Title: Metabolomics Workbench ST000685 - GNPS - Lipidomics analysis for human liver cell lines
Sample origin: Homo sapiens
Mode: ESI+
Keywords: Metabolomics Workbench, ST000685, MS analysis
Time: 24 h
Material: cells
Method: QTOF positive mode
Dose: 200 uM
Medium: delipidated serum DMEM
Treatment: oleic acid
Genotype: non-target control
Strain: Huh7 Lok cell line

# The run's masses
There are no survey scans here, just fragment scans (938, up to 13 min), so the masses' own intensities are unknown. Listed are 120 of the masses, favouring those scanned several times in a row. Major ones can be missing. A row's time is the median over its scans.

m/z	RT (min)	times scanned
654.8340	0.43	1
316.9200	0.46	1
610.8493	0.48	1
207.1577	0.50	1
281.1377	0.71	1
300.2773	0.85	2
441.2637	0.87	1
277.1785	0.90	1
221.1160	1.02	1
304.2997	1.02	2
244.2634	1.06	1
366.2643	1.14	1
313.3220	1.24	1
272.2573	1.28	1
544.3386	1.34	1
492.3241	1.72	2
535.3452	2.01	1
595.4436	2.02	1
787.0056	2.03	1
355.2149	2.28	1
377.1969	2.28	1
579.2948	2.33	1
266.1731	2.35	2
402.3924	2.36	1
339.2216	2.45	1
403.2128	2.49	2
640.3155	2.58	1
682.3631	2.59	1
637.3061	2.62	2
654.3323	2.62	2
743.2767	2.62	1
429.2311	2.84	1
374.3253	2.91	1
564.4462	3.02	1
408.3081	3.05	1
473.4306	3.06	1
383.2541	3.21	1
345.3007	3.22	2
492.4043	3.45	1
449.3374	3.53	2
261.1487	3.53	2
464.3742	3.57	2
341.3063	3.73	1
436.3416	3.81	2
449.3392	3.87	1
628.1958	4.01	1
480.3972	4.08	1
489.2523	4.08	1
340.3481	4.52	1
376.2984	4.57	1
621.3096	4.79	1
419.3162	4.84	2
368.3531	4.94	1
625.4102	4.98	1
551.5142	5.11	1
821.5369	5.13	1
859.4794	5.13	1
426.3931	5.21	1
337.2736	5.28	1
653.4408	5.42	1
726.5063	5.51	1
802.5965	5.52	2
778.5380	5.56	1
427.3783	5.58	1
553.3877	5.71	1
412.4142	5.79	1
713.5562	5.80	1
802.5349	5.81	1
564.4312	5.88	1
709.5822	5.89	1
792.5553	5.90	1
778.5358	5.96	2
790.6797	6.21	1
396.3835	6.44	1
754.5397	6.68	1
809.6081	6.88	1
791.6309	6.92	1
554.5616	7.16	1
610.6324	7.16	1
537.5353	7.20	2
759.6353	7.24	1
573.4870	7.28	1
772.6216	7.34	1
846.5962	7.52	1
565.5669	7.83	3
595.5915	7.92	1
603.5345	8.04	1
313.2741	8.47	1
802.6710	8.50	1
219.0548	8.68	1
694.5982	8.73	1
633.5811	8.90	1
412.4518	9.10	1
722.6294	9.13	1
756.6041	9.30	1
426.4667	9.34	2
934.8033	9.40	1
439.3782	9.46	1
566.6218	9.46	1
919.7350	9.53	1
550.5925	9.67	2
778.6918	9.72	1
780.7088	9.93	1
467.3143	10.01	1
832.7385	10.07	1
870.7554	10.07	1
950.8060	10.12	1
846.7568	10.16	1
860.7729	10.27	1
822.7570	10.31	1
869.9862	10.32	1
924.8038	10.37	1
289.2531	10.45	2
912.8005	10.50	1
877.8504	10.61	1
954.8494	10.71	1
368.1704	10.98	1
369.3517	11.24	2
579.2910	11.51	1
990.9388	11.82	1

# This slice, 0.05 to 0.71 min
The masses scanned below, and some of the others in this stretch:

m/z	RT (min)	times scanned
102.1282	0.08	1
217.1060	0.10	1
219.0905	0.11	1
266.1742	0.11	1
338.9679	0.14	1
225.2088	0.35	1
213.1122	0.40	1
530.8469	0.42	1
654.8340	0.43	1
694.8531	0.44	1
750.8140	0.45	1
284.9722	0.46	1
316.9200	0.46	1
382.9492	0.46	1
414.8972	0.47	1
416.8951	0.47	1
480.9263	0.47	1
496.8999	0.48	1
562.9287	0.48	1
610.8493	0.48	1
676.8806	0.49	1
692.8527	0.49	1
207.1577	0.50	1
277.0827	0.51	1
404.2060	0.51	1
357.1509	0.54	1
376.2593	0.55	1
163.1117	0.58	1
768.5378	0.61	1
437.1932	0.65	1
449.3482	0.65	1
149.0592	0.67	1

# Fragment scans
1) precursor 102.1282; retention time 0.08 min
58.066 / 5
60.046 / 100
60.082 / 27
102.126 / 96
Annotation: Ion formula probably C6H16N+.

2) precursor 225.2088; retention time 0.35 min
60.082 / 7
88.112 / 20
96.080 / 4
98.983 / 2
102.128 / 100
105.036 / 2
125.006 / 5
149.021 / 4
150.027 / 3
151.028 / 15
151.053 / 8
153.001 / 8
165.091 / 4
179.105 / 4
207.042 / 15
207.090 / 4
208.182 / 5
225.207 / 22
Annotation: Ion formula probably C12H25N4+. The call may need more than this one scan.
Assigned peaks: 225.207 = precursor; 102.128 = C6H16N+; 88.112 = C5H14N+
Structure candidates for C12H24N4 [M+H]+, most likely first: CC1CC2NC(C)NC3NC(C)CC(N1)C23 (8%); 5,12-dimethyl-1,4,8,11-tetrazacyclotetradeca-4,11-diene, CC1=NCCNCCC(C)=NCCNCC1 (6%); none of these (86%)

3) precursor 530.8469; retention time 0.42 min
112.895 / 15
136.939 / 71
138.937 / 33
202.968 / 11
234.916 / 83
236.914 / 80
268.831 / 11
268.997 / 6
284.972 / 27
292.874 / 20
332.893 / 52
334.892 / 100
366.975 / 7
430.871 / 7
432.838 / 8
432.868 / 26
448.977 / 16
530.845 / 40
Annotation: Likely inorganic or metal-containing ion.

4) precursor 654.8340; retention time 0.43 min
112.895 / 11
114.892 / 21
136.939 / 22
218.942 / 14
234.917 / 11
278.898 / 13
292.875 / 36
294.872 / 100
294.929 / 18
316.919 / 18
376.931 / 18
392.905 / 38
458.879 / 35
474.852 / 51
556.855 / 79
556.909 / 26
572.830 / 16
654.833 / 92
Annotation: Likely inorganic or metal-containing ion.

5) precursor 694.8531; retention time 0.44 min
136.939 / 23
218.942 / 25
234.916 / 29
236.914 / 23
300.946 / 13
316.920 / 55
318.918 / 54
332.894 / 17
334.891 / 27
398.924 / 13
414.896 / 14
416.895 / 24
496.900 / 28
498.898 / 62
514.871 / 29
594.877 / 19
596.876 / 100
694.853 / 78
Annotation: Likely inorganic or metal-containing ion.

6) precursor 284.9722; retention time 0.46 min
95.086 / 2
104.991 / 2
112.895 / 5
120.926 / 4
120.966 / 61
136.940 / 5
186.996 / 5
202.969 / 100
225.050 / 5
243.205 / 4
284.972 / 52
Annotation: Likely inorganic or metal-containing ion.

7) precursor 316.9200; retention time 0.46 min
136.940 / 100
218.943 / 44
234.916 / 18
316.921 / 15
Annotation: Reads as salt cluster ion (C4H9O8PNaK2+).

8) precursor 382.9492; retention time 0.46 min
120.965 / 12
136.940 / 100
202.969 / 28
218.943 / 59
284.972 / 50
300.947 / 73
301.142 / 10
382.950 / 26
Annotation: Likely inorganic or metal-containing ion.

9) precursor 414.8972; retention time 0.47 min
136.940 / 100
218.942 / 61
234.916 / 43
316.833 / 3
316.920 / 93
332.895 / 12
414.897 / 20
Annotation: Likely inorganic or metal-containing ion.

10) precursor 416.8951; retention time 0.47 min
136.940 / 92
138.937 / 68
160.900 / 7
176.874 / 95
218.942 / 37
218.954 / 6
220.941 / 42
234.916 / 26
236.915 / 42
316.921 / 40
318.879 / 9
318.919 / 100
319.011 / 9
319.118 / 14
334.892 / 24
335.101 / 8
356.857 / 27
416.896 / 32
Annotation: Likely inorganic or metal-containing ion.

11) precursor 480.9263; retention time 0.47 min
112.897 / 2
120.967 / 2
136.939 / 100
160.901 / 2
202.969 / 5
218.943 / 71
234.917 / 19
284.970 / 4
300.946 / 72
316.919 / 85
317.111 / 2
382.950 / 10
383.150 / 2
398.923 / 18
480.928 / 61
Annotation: Likely inorganic or metal-containing ion.

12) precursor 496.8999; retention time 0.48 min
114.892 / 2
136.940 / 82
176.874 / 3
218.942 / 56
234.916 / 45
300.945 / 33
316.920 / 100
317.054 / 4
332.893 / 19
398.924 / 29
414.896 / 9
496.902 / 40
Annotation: Likely inorganic or metal-containing ion.

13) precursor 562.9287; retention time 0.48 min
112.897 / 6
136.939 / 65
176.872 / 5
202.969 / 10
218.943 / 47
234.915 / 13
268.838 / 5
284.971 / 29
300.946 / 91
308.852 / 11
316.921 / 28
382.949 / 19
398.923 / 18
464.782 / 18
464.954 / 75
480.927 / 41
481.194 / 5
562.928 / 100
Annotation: Likely inorganic or metal-containing ion.

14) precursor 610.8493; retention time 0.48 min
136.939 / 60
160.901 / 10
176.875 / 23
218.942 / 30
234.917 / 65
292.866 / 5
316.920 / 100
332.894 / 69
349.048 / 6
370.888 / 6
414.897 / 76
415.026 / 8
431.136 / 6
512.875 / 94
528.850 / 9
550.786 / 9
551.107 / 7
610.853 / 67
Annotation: Likely inorganic or metal-containing ion.

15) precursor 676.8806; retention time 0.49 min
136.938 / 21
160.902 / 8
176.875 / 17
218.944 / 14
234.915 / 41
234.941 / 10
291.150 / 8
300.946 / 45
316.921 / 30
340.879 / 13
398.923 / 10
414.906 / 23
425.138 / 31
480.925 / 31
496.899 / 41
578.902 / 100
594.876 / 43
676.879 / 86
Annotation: Likely inorganic or metal-containing ion.

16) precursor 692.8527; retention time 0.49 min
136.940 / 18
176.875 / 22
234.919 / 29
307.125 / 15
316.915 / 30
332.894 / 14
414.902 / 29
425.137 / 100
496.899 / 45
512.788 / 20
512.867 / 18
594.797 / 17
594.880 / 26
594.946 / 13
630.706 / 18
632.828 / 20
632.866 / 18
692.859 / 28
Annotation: Likely inorganic or metal-containing ion. A better scan would help confirm this.

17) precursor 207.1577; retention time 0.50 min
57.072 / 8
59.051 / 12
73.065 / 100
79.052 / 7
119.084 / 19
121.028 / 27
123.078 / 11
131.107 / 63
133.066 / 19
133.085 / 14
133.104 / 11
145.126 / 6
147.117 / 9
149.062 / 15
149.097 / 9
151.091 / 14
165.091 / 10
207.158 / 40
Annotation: Ion formula probably C10H23O4+. The call may need more than this one scan.

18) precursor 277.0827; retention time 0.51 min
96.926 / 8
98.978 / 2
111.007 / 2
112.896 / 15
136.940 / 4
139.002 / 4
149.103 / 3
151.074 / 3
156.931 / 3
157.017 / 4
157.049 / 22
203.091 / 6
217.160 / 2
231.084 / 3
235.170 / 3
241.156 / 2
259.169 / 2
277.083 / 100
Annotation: Small ions: 111.007 C5H3O3+. No confident formula. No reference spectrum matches.

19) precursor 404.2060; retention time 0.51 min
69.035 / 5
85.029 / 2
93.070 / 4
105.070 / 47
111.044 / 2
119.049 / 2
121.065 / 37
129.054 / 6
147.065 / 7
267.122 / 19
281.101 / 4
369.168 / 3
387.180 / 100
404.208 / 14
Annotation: Likely formula C22H26O6 ([M+NH4]+, ion C22H30NO6+).
Assigned peaks: 404.208 = precursor; 387.180 = C22H27O6+; 267.122 = C14H19O5+; 147.065 = C6H11O4+; 129.054 = C6H9O3+; 121.065 = C8H9O+; 105.070 = C8H9+
Structure candidates for C22H26O6 [M+NH4]+, most likely first: Cc1ccc(C2OC3COC(c4ccc(C)cc4)OC3C(C(O)CO)O2)cc1 (47%); Cc1cccc(C2OC3COC(c4cccc(C)c4)OC3C(C(O)CO)O2)c1 (6%); Cc1ccccc1C1OC2COC(c3ccccc3C)OC2C(C(O)CO)O1 (5%); Cc1ccc(C2OCC(C3OC(c4ccc(C)cc4)OC3C(O)CO)O2)cc1 (4%); none of these (38%)

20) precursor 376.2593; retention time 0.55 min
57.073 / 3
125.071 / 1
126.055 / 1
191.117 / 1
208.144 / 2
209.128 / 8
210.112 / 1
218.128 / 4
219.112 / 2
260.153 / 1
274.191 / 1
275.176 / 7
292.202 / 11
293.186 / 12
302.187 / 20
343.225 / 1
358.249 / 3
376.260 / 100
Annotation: [M+H]+ of C21H33N3O3; best candidate, uncertain: CC(C)(C)C(=O)Nc1cc(NC(=O)C(C)(C)C)cc(NC(=O)C(C)(C)C)c1. Class: Benzene and substituted derivatives.
Assigned peaks: 376.260 = precursor; 358.249 = C21H32N3O2+; 293.186 = C16H25N2O3+; 275.176 = C16H23N2O2+; 219.112 = C12H15N2O2+; 218.128 = C12H16N3O+; 210.112 = C11H16NO3+; 209.128 = C11H17N2O2+; 208.144 = C11H18N3O+; 191.117 = C11H15N2O+; 126.055 = C6H8NO2+; 125.071 = C6H9N2O+
Structure candidates for C21H33N3O3 [M+H]+, most likely first: CC(C)(C)C(=O)Nc1cc(NC(=O)C(C)(C)C)cc(NC(=O)C(C)(C)C)c1 (69%); none of these (31%)

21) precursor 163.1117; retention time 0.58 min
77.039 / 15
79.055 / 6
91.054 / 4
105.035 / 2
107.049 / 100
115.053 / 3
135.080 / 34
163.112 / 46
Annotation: Composition C11H15O+; not identified further.
Assigned peaks: 163.112 = precursor; 135.080 = C9H11O+; 107.049 = C7H7O+; 79.055 = C6H7+; 77.039 = C6H5+

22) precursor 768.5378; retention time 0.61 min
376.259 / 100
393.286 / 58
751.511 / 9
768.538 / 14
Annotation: Elutes with scan 20, and the two masses fit one molecule, C21H33N3O3, as [M+H]+ there and [2M+NH4]+ here. [2M+NH4]+ of C21H33N3O3; best candidate, uncertain: CC(C)(C)C(=O)Nc1cc(NC(=O)C(C)(C)C)cc(NC(=O)C(C)(C)C)c1. Class: Benzene and substituted derivatives. This ion alone may not settle the call.
Assigned peaks: 768.538 = precursor; 751.511 = C42H67N6O6+; 376.259 = C21H34N3O3+

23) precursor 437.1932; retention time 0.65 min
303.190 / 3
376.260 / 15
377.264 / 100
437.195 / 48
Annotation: Ion formula probably C24H30NaO6+. Some main peaks are unassigned, so the spectrum may be mixed.

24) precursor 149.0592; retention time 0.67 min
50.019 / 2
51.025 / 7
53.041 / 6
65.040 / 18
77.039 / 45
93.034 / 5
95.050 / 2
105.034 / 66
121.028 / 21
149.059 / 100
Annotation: Composition C9H9O2+; not identified further.
Assigned peaks: 149.059 = precursor; 121.028 = C7H5O2+; 105.034 = C7H5O+; 93.034 = C6H5O+; 77.039 = C6H5+
Structure candidates, most likely first: 2-Hydroxyethyl benzoate, O=C(OCCO)c1ccccc1 as [M+H-H2O]+ (39%); 2-phenyl-1,3-dioxolan-2-ol, OC1(c2ccccc2)OCCO1 as [M+H-H2O]+ (6%); Vinyl benzoate, C=COC(=O)c1ccccc1 as [M+H]+ (6%); Cinnamic acid, O=C(O)C=Cc1ccccc1 as [M+H]+ (4%); none of these (45%)

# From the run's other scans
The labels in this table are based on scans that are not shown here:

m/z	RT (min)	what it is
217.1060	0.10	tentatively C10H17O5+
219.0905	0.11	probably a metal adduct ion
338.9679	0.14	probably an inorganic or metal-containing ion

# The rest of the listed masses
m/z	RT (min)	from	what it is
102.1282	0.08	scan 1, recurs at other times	tentatively C6H16N+ (perhaps background, or a peak's tail)
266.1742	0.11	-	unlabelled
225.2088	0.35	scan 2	tentatively C12H25N4+
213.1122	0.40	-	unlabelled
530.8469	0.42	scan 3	probably an inorganic or metal-containing ion
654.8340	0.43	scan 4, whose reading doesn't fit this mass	unlabelled
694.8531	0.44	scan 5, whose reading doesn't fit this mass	unlabelled
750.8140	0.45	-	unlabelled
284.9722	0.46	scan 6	probably an inorganic or metal-containing ion
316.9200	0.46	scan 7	probably a salt cluster ion
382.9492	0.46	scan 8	probably an inorganic or metal-containing ion
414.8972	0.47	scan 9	probably an inorganic or metal-containing ion
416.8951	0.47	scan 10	probably an inorganic or metal-containing ion
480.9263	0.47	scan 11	probably an inorganic or metal-containing ion
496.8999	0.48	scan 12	probably an inorganic or metal-containing ion
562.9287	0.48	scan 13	probably an inorganic or metal-containing ion
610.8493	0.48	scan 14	probably an inorganic or metal-containing ion
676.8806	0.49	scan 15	probably an inorganic or metal-containing ion
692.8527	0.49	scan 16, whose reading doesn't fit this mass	unlabelled
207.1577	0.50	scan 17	tentatively C10H23O4+
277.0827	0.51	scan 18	unlabelled
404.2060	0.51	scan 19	probably C22H26O6 [M+NH4]+
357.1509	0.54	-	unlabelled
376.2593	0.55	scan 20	tentatively CC(C)(C)C(=O)Nc1cc(NC(=O)C(C)(C)C)cc(NC(=O)C(C)(C)C)c1, C21H33N3O3 [M+H]+, usually a lab contaminant
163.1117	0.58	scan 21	C11H15O+
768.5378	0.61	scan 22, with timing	probably [2M+NH4]+ of the molecule that gives 376.2593 (C21H33N3O3), usually a lab contaminant
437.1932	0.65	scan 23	tentatively C24H30NaO6+ (the spectrum may be mixed)
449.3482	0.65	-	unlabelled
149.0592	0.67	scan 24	C9H9O2+

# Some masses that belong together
- At 0.55 min, 2 masses probably come from one molecule, tentatively CC(C)(C)C(=O)Nc1cc(NC(=O)C(C)(C)C)cc(NC(=O)C(C)(C)C)c1 (C21H33N3O3), usually a lab contaminant: 376.2593 [M+H]+ and 768.5378 [2M+NH4]+.